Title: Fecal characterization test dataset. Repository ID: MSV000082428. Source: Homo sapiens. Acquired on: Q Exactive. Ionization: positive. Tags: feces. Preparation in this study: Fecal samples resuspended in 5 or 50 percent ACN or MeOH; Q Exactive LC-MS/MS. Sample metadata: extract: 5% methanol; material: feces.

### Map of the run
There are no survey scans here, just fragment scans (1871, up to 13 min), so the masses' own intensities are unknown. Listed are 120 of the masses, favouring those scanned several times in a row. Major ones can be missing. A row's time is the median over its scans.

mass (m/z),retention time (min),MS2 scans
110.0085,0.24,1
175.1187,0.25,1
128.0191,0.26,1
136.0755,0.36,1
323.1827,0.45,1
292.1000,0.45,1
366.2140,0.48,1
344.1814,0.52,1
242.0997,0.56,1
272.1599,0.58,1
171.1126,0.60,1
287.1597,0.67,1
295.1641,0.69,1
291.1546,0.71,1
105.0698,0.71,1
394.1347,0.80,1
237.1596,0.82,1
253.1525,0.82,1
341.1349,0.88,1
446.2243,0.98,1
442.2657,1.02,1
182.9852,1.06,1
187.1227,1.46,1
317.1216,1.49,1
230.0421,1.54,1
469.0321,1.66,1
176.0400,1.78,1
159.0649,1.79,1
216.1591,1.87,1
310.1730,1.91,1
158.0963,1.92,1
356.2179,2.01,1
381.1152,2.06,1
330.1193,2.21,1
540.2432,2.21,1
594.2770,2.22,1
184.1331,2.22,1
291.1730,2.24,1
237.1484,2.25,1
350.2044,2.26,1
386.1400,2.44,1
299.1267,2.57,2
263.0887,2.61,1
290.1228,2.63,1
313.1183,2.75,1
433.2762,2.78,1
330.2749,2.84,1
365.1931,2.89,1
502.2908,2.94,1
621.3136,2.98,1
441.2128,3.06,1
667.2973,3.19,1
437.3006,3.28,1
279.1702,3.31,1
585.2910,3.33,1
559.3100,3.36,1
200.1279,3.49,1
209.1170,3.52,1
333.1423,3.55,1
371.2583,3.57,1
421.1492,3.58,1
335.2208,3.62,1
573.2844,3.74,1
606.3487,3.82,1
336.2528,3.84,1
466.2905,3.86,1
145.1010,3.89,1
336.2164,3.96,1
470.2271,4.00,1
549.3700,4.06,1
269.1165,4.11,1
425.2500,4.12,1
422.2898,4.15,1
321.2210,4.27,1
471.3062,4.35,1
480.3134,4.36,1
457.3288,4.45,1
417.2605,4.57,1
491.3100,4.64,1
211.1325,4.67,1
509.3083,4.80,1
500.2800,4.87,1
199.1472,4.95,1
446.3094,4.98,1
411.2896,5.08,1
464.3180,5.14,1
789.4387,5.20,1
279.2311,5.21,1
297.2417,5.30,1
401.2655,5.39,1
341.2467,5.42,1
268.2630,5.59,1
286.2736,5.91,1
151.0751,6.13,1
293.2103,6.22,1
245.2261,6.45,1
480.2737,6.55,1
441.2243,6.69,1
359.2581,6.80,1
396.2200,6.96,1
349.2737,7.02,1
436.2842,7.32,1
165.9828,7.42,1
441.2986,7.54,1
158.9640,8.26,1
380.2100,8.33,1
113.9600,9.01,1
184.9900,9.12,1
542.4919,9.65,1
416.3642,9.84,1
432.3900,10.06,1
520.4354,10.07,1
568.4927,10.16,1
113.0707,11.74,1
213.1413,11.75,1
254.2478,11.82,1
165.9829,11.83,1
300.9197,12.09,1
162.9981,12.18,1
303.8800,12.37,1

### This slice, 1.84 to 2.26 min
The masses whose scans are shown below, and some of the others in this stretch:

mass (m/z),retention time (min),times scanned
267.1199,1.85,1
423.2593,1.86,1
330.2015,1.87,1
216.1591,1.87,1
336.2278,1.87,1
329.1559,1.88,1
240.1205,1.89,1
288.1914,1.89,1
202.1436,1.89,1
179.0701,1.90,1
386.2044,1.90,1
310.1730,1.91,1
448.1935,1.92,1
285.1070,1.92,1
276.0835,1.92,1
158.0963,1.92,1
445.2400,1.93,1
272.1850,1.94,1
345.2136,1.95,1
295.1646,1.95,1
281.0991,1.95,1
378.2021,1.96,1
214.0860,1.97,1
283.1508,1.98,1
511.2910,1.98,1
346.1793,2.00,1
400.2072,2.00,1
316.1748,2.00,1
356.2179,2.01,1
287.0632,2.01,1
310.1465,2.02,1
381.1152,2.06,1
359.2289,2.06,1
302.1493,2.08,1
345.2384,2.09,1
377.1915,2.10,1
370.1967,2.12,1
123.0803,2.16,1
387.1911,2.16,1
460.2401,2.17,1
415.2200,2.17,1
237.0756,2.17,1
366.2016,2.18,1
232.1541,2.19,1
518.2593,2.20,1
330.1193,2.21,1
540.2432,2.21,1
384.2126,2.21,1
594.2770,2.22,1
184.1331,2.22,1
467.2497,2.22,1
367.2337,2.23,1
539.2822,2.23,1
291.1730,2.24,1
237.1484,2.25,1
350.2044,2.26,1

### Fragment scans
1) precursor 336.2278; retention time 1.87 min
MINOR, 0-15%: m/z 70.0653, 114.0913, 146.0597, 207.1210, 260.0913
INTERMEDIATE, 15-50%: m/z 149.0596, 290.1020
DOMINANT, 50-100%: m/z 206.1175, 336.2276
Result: Ion C18H30N3O3+, likely [M+H]+ of C18H29N3O3; structure open. (p = 0.85).
Peak formulas, by exact mass: 70.0653 C4H8N+ | 114.0913 C6H12NO+ | 146.0597 C9H8NO+ | 149.0596 C9H9O2+ | 206.1175 C12H16NO2+ | 336.2276 C18H30N3O3+ precursor

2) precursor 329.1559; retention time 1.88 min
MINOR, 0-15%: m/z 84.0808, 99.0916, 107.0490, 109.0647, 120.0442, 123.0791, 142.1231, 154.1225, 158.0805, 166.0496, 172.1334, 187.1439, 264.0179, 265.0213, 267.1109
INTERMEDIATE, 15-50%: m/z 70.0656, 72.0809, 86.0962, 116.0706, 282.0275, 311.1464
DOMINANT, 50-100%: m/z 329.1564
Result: Losses from the precursor: H2O to 311.1464. Tentative formulas, best first: C12H21N6O5+, score 0.74. The first would be C12H20N6O5 as [M+H]+. If C12H21N6O5+: fragment formulas: 311.1464 C12H19N6O4+, 187.1439 C9H19N2O2+, 172.1334 C9H18NO2+, 166.0496 C8H8NO3+, 158.0805 C7H12NO3+, 154.1225 C9H16NO+, 142.1231 C8H16NO+, 120.0442 C7H6NO+, 116.0706 C5H10NO2+, 109.0647 C7H9O+, 107.0490 C7H7O+, 99.0916 C5H11N2+, 86.0962 C5H12N+, 84.0808 C5H10N+, 72.0809 C4H10N+, 70.0656 C4H8N+. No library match.

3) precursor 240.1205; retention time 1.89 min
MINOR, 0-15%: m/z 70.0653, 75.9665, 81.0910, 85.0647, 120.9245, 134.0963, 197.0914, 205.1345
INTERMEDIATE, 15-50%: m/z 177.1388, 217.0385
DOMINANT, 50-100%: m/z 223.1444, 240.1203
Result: Small ions: 85.0647 C5H9O+, 70.0653 C4H8N+. No formula scored well. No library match.

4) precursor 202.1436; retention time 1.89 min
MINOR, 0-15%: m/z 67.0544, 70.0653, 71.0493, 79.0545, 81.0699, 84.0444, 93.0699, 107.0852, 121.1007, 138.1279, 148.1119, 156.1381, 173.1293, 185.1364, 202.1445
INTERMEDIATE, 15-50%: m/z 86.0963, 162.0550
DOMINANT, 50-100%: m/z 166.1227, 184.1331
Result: Ion C10H20NO3+, likely [M+H]+ of C10H19NO3; structure open. (p = 0.79).
Candidates for C10H19NO3 [M+H]+, with the chance of each: 10-amino-9-oxodecanoic acid, NCC(=O)CCCCCCCC(=O)O 10% | none of these 90%
Peak formulas, by exact mass: 70.0653 C4H8N+ | 81.0699 C6H9+ | 84.0444 C4H6NO+ | 86.0963 C5H12N+ | 93.0699 C7H9+ | 121.1007 C9H13+ | 138.1279 C9H16N+ (loss of CH2O2 + H2O) | 148.1119 C10H14N+ (loss of 3 H2O) | 156.1381 C9H18NO+ (loss of CH2O2) | 166.1227 C10H16NO+ (loss of 2 H2O) | 184.1331 C10H18NO2+ (loss of H2O) | 202.1445 C10H20NO3+ precursor

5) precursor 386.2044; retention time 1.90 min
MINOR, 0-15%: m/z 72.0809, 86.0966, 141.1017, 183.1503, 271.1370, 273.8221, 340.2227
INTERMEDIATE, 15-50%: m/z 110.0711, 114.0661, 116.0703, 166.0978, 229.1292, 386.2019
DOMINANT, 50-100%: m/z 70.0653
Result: Best ion formula, uncertain: C16H28N5O6+. (p = 0.70). Likely class: Carboxylic acids and derivatives.
Peak formulas, by exact mass: 70.0653 C4H8N+ | 72.0809 C4H10N+ | 86.0966 C5H12N+ | 110.0711 C5H8N3+ | 114.0661 C4H8N3O+ | 116.0703 C5H10NO2+ | 141.1017 C7H13N2O+ | 166.0978 C8H12N3O+ | 229.1292 C9H17N4O3+ | 386.2019 C16H28N5O6+ precursor

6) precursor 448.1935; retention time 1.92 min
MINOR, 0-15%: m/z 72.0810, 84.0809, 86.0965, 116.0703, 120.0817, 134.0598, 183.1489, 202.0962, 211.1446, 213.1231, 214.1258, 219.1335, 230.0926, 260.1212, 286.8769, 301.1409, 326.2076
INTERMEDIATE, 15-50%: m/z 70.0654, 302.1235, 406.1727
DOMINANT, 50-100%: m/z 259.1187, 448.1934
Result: Best ion formula, uncertain: C19H26N7O6+. (p = 0.60). Likely class: Carboxylic acids and derivatives.
Candidates for C19H25N7O6 [M+H]+, with the chance of each: NC1=NC2NCC(CNc3ccc(C(=O)NC(CCC(=O)O)C(=O)O)cc3)NC2C(=O)N1 33% | none of these 67%
Peak formulas, by exact mass: 70.0654 C4H8N+ | 72.0810 C4H10N+ | 84.0809 C5H10N+ | 86.0965 C5H12N+ | 116.0703 C5H10NO2+ | 183.1489 C10H19N2O+ | 211.1446 C11H19N2O2+ | 213.1231 C10H17N2O3+ | 219.1335 C9H19N2O4+ | 259.1187 C13H15N4O2+ | 302.1235 C14H16N5O3+ | 326.2076 C17H24N7+ | 406.1727 C18H24N5O6+ (loss of CH2N2) | 448.1934 C19H26N7O6+ precursor

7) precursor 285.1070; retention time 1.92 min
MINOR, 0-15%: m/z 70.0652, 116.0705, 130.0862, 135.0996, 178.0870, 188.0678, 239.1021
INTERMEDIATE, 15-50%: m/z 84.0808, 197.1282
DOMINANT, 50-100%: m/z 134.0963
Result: Tentative formulas, best first: C12H17N2O6+, score 0.80. The first would be C12H16N2O6 as [M+H]+. If C12H17N2O6+: peaks explained: 239.1021 C11H15N2O4+, 197.1282 C10H17N2O2+, 178.0870 C10H12NO2+, 134.0963 C9H12N+, 130.0862 C6H12NO2+, 84.0808 C5H10N+. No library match.

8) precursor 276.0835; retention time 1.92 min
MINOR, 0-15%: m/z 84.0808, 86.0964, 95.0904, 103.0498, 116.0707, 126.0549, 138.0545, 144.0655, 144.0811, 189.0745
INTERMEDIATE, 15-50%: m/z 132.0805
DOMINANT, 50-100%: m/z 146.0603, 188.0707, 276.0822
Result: Small ions: 144.0811 C10H10N+, 144.0655 C6H10NO3+, 132.0805 C9H10N+, 126.0549 C6H8NO2+, 116.0707 C5H10NO2+, 103.0498 C3H7N2O2+, 86.0964 C5H12N+, 84.0808 C5H10N+. Tentative formulas, best first: C12H15NNaO5+, score 0.16. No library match.

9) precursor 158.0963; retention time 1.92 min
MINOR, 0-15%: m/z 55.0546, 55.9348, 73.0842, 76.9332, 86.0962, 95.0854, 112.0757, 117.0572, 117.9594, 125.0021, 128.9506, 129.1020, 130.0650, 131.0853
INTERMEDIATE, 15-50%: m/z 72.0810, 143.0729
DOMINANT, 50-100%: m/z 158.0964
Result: Best ion formula, uncertain: C11H12N+.

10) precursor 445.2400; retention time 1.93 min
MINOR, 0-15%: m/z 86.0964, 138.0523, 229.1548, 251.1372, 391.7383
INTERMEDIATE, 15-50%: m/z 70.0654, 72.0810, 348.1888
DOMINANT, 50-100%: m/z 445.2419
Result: Best ion formula, uncertain: C21H34N4NaO5+. (p = 0.67).
Peak formulas, by exact mass: 70.0654 C4H8N+ | 72.0810 C4H10N+ | 86.0964 C5H12N+ | 138.0523 C5H9NNaO2+ | 229.1548 C11H21N2O3+ | 251.1372 C11H20N2NaO3+ | 348.1888 C16H27N3NaO4+ (loss of C5H7NO) | 445.2419 C21H34N4NaO5+ precursor

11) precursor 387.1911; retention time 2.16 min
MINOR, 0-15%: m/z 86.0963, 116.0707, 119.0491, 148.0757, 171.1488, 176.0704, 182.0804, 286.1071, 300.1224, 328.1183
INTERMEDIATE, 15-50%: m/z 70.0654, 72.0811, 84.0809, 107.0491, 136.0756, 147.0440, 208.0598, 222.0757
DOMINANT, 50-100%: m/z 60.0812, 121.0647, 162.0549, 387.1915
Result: Ion C21H27N2O5+, likely [M]+ of C21H27N2O5; structure open. (p = 0.93). Likely class: Carboxylic acids and derivatives.
Candidates for C21H27N2O5 [M]+, with the chance of each: C[N+](C)(C)C(Cc1ccc(O)cc1)C(=O)NC(Cc1ccc(O)cc1)C(=O)O (in silico) 22% | none of these 78%
Peak formulas, by exact mass: 60.0812 C3H10N+ | 70.0654 C4H8N+ | 72.0811 C4H10N+ | 84.0809 C5H10N+ | 86.0963 C5H12N+ | 107.0491 C7H7O+ | 116.0707 C5H10NO2+ | 119.0491 C8H7O+ | 121.0647 C8H9O+ | 136.0756 C8H10NO+ | 147.0440 C9H7O2+ | 148.0757 C9H10NO+ | 162.0549 C9H8NO2+ | 208.0598 C10H10NO4+ | 222.0757 C11H12NO4+ | 286.1071 C16H16NO4+ | 300.1224 C17H18NO4+ (loss of C4H9NO) | 328.1183 C18H18NO5+ (loss of C3H9N) | 387.1915 C21H27N2O5+ precursor

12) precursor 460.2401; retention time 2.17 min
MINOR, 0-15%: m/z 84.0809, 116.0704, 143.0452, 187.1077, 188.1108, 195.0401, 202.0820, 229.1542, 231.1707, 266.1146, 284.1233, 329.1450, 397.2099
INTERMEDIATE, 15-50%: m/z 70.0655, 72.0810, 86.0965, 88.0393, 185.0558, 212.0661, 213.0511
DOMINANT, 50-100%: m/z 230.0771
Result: Ion C19H34N5O8+, likely [M+H]+ of C19H33N5O8; structure open. (p = 0.97).
Peak formulas, by exact mass: 70.0655 C4H8N+ | 72.0810 C4H10N+ | 84.0809 C5H10N+ | 86.0965 C5H12N+ | 88.0393 C3H6NO2+ | 116.0704 C5H10NO2+ | 143.0452 C5H7N2O3+ | 185.0558 C7H9N2O4+ | 187.1077 C8H15N2O3+ | 195.0401 C8H7N2O4+ | 202.0820 C7H12N3O4+ | 212.0661 C8H10N3O4+ | 213.0511 C8H9N2O5+ | 229.1542 C11H21N2O3+ | 230.0771 C8H12N3O5+ | 231.1707 C11H23N2O3+ | 284.1233 C12H18N3O5+ | 329.1450 C13H21N4O6+

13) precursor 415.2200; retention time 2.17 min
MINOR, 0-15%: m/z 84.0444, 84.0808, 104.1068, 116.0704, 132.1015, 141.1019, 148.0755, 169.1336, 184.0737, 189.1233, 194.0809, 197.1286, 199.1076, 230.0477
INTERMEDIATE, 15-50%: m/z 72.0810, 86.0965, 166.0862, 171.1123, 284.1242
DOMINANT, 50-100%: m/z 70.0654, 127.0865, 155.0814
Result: Best ion formula, uncertain: C18H31N4O7+. (p = 0.59).
Peak formulas, by exact mass: 70.0654 C4H8N+ | 72.0810 C4H10N+ | 84.0444 C4H6NO+ | 84.0808 C5H10N+ | 86.0965 C5H12N+ | 104.1068 C5H14NO+ | 116.0704 C5H10NO2+ | 127.0865 C6H11N2O+ | 132.1015 C6H14NO2+ | 141.1019 C7H13N2O+ | 148.0755 C9H10NO+ | 155.0814 C7H11N2O2+ | 166.0862 C9H12NO2+ | 169.1336 C9H17N2O+ | 171.1123 C8H15N2O2+ | 189.1233 C8H17N2O3+ | 194.0809 C10H12NO3+ | 197.1286 C10H17N2O2+ | 199.1076 C9H15N2O3+ | 284.1242 C12H18N3O5+

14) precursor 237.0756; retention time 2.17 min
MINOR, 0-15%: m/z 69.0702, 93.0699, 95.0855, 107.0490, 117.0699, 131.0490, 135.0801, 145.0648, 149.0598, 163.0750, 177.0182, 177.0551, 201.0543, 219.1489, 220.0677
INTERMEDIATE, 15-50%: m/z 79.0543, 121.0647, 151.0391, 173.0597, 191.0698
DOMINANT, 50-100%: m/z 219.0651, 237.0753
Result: Ion C12H13O5+, likely [M+H]+ of C12H12O5; structure open. (p = 0.73).
Peak formulas, by exact mass: 69.0702 C5H9+ | 79.0543 C6H7+ | 93.0699 C7H9+ | 107.0490 C7H7O+ | 117.0699 C9H9+ | 121.0647 C8H9O+ | 131.0490 C9H7O+ | 135.0801 C9H11O+ | 145.0648 C10H9O+ (loss of C2H4O4) | 149.0598 C9H9O2+ (loss of C3H4O3) | 151.0391 C8H7O3+ (loss of C4H6O2) | 163.0750 C10H11O2+ (loss of C2H2O3) | 173.0597 C11H9O2+ (loss of CH2O2 + H2O) | 177.0182 C9H5O4+ (loss of C3H8O) | 177.0551 C10H9O3+ (loss of C2H4O2) | 191.0698 C11H11O3+ (loss of CH2O2) | 201.0543 C12H9O3+ (loss of 2 H2O) | 219.0651 C12H11O4+ (loss of H2O) | 237.0753 C12H13O5+ precursor

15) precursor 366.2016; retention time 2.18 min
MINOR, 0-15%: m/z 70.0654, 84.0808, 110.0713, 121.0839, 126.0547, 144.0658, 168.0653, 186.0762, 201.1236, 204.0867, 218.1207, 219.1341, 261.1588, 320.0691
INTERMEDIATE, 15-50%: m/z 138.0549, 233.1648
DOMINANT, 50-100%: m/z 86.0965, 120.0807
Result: Composition C18H28N3O5+; not identified further. (p = 1.00). Likely class: Polypeptides.
Peak formulas, by exact mass: 70.0654 C4H8N+ | 84.0808 C5H10N+ | 86.0965 C5H12N+ | 110.0713 C5H8N3+ | 120.0807 C8H10N+ | 126.0547 C6H8NO2+ | 138.0549 C7H8NO2+ | 144.0658 C6H10NO3+ | 168.0653 C8H10NO3+ | 186.0762 C8H12NO4+ | 201.1236 C9H17N2O3+ | 204.0867 C8H14NO5+ | 219.1341 C9H19N2O4+ | 233.1648 C14H21N2O+ | 261.1588 C15H21N2O2+

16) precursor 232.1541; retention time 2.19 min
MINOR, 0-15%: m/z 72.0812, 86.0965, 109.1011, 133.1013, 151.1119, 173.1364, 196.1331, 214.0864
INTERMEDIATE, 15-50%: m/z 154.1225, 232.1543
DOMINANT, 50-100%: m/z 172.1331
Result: Composition C11H22NO4+; not identified further. (p = 1.00).
Peak formulas, by exact mass: 72.0812 C4H10N+ | 86.0965 C5H12N+ | 109.1011 C8H13+ | 133.1013 C10H13+ | 154.1225 C9H16NO+ (loss of C2H6O3) | 172.1331 C9H18NO2+ (loss of C2H4O2) | 196.1331 C11H18NO2+ (loss of 2 H2O) | 232.1543 C11H22NO4+ precursor

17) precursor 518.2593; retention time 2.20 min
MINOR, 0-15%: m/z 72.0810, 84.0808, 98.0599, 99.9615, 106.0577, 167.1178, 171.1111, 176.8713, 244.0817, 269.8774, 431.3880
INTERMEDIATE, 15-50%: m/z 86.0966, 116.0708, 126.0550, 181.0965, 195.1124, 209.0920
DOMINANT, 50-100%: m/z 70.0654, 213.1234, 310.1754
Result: Ion C25H36N5O7+, likely [M+H]+ of C25H35N5O7; structure open. (p = 0.98).
Peak formulas, by exact mass: 70.0654 C4H8N+ | 72.0810 C4H10N+ | 84.0808 C5H10N+ | 86.0966 C5H12N+ | 98.0599 C5H8NO+ | 116.0708 C5H10NO2+ | 126.0550 C6H8NO2+ | 167.1178 C9H15N2O+ | 181.0965 C9H13N2O2+ | 195.1124 C10H15N2O2+ | 209.0920 C10H13N2O3+ | 213.1234 C10H17N2O3+ | 244.0817 C10H14NO6+ | 310.1754 C15H24N3O4+

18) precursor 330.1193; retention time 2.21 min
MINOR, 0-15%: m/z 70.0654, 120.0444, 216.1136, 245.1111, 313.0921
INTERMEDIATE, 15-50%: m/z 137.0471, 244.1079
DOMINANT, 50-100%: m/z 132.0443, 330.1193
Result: Ion C15H16N5O4+; neutral C15H15N5O4, RDBE 11; structure open.
Peak formulas, by exact mass: 70.0654 C4H8N+ | 132.0443 C8H6NO+ | 137.0471 C7H7NO2+• | 216.1136 C12H14N3O+ | 244.1079 C13H14N3O2+ (loss of C2H2N2O2) | 313.0921 C15H13N4O4+ (loss of NH3) | 330.1193 C15H16N5O4+ precursor

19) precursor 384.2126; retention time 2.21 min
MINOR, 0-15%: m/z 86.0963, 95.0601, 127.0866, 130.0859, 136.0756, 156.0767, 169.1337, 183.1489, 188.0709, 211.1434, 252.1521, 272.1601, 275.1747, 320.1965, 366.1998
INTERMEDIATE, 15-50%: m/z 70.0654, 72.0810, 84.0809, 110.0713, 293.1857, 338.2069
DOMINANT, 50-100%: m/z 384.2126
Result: Ion C18H30N3O6+, likely [M+H]+ of C18H29N3O6; structure open. (p = 0.73).
Candidates for C18H29N3O6 [M+H]+, with the chance of each: CCCNC(=O)C1OC1C(=O)NC(C(=O)N1CCCC1C(=O)O)C(C)CC 19% | none of these 81%
Peak formulas, by exact mass: 70.0654 C4H8N+ | 72.0810 C4H10N+ | 84.0809 C5H10N+ | 86.0963 C5H12N+ | 95.0601 C5H7N2+ | 110.0713 C5H8N3+ | 127.0866 C6H11N2O+ | 130.0859 C6H12NO2+ | 136.0756 C8H10NO+ | 156.0767 C6H10N3O2+ | 169.1337 C9H17N2O+ | 183.1489 C10H19N2O+ | 188.0709 C11H10NO2+ | 211.1434 C11H19N2O2+ | 272.1601 C12H22N3O4+ | 275.1747 C16H23N2O2+ | 293.1857 C16H25N2O3+ (loss of C2H5NO3) | 320.1965 C17H26N3O3+ (loss of CH2O2 + H2O) | 338.2069 C17H28N3O4+ (loss of CH2O2) | 384.2126 C18H30N3O6+ precursor

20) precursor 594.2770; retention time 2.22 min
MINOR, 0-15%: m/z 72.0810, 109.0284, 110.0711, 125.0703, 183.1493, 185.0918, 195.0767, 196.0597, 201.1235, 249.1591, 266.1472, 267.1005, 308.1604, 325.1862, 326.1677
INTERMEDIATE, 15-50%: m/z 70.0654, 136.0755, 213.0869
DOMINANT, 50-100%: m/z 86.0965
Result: Ion C27H40N5O10+, likely [M+H]+ of C27H39N5O10; structure open. (p = 0.97). Likely class: Polypeptides.
Candidates for C27H39N5O10 [M+H]+, with the chance of each: CCC(C)C(NC(=O)C1CCCN1C(=O)C(N)CC(=O)O)C(=O)NC(Cc1ccc(O)cc1)C(=O)NC(CO)C(=O)O (in silico) 19% | none of these 81%
Peak formulas, by exact mass: 70.0654 C4H8N+ | 72.0810 C4H10N+ | 86.0965 C5H12N+ | 110.0711 C5H8N3+ | 136.0755 C8H10NO+ | 183.1493 C10H19N2O+ | 185.0918 C8H13N2O3+ | 196.0597 C9H10NO4+ | 201.1235 C9H17N2O3+ | 213.0869 C9H13N2O4+ | 249.1591 C14H21N2O2+ | 308.1604 C15H22N3O4+ | 326.1677 C10H24N5O7+

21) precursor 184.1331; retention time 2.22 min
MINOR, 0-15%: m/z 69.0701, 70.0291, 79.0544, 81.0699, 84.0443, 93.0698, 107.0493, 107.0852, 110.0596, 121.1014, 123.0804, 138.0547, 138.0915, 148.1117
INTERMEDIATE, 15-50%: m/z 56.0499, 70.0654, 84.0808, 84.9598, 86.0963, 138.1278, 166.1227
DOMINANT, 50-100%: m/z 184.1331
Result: Composition C10H18NO2+; not identified further. (p = 0.99).
Peak formulas, by exact mass: 56.0499 C3H6N+ | 69.0701 C5H9+ | 70.0291 C3H4NO+ | 70.0654 C4H8N+ | 79.0544 C6H7+ | 81.0699 C6H9+ | 84.0443 C4H6NO+ | 84.0808 C5H10N+ | 86.0963 C5H12N+ (loss of C5H6O2) | 93.0698 C7H9+ (loss of C3H9NO2) | 107.0493 C7H7O+ | 107.0852 C8H11+ (loss of C2H7NO2) | 110.0596 C6H8NO+ (loss of C4H10O) | 121.1014 C9H13+ (loss of CH5NO2) | 123.0804 C8H11O+ (loss of C2H7NO) | 138.0915 C8H12NO+ (loss of C2H6O) | 138.1278 C9H16N+ (loss of CH2O2) | 148.1117 C10H14N+ (loss of 2 H2O) | 166.1227 C10H16NO+ (loss of H2O) | 184.1331 C10H18NO2+ precursor

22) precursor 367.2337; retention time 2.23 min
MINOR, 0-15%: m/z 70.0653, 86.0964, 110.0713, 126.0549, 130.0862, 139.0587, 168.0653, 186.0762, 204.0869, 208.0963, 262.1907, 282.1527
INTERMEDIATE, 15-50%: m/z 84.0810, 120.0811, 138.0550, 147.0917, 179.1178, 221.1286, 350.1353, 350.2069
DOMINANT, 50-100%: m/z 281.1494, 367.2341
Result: Best ion formula, uncertain: C18H31N4O4+. (p = 0.83).
Peak formulas, by exact mass: 70.0653 C4H8N+ | 84.0810 C5H10N+ | 86.0964 C5H12N+ | 110.0713 C5H8N3+ | 120.0811 C8H10N+ | 126.0549 C6H8NO2+ | 130.0862 C6H12NO2+ | 138.0550 C7H8NO2+ | 147.0917 C9H11N2+ | 168.0653 C8H10NO3+ | 179.1178 C10H15N2O+ | 186.0762 C8H12NO4+ | 208.0963 C11H14NO3+ | 221.1286 C12H17N2O2+ | 262.1907 C15H24N3O+ | 281.1494 C14H21N2O4+ (loss of C4H10N2) | 350.2069 C18H28N3O4+ (loss of NH3) | 367.2341 C18H31N4O4+ precursor

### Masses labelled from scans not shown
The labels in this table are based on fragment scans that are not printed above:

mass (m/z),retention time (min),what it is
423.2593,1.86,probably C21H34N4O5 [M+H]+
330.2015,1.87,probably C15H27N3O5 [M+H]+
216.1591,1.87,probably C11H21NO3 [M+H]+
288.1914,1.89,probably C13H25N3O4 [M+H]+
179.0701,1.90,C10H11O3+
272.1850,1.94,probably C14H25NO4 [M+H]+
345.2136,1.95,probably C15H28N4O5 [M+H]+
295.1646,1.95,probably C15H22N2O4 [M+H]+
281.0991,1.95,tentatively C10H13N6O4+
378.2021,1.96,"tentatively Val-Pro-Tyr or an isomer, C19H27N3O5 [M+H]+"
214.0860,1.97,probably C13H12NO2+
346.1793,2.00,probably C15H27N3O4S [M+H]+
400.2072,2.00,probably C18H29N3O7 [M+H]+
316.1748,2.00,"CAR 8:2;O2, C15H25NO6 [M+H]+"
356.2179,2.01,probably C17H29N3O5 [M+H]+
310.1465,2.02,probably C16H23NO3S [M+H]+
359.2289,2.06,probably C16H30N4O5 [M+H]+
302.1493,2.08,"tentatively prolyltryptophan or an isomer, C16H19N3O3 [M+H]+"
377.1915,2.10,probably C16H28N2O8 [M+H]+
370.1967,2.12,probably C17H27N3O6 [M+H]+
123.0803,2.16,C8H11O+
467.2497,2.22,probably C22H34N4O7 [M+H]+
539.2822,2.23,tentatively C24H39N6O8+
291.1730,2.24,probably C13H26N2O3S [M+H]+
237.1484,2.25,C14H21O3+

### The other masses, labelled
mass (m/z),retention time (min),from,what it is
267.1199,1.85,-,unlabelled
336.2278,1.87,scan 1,probably C18H29N3O3 [M+H]+
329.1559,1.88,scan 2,unlabelled
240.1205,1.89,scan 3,unlabelled
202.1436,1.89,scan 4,probably C10H19NO3 [M+H]+
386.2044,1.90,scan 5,tentatively C16H28N5O6+
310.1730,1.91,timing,probably [M+Na]+ of the molecule that gives 288.1914 (C13H25N3O4)
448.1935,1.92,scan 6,tentatively C19H26N7O6+
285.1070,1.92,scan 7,unlabelled
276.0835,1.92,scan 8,unlabelled
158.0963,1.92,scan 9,tentatively C11H12N+
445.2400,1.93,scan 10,tentatively C21H34N4NaO5+
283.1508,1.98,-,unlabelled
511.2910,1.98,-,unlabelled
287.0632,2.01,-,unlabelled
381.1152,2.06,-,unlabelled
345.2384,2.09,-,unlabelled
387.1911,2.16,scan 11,probably C21H27N2O5 [M]+
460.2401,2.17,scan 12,probably C19H33N5O8 [M+H]+
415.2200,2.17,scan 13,tentatively C18H31N4O7+
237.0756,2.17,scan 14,probably C12H12O5 [M+H]+
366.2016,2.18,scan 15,C18H28N3O5+
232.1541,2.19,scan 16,C11H22NO4+
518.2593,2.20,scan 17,probably C25H35N5O7 [M+H]+
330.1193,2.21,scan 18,C15H16N5O4+
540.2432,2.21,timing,probably [M+Na]+ of the molecule that gives 518.2593 (C25H35N5O7)
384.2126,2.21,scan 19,probably C18H29N3O6 [M+H]+
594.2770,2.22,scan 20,probably C27H39N5O10 [M+H]+
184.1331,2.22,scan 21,C10H18NO2+
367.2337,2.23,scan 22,tentatively C18H31N4O4+
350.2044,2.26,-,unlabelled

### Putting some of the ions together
- At 1.89 min, 2 masses probably come from one molecule, C13H25N3O4: 288.1914 [M+H]+ and 310.1730 [M+Na]+.
- At 2.20 min, 2 masses probably come from one molecule, C25H35N5O7: 518.2593 [M+H]+ and 540.2432 [M+Na]+.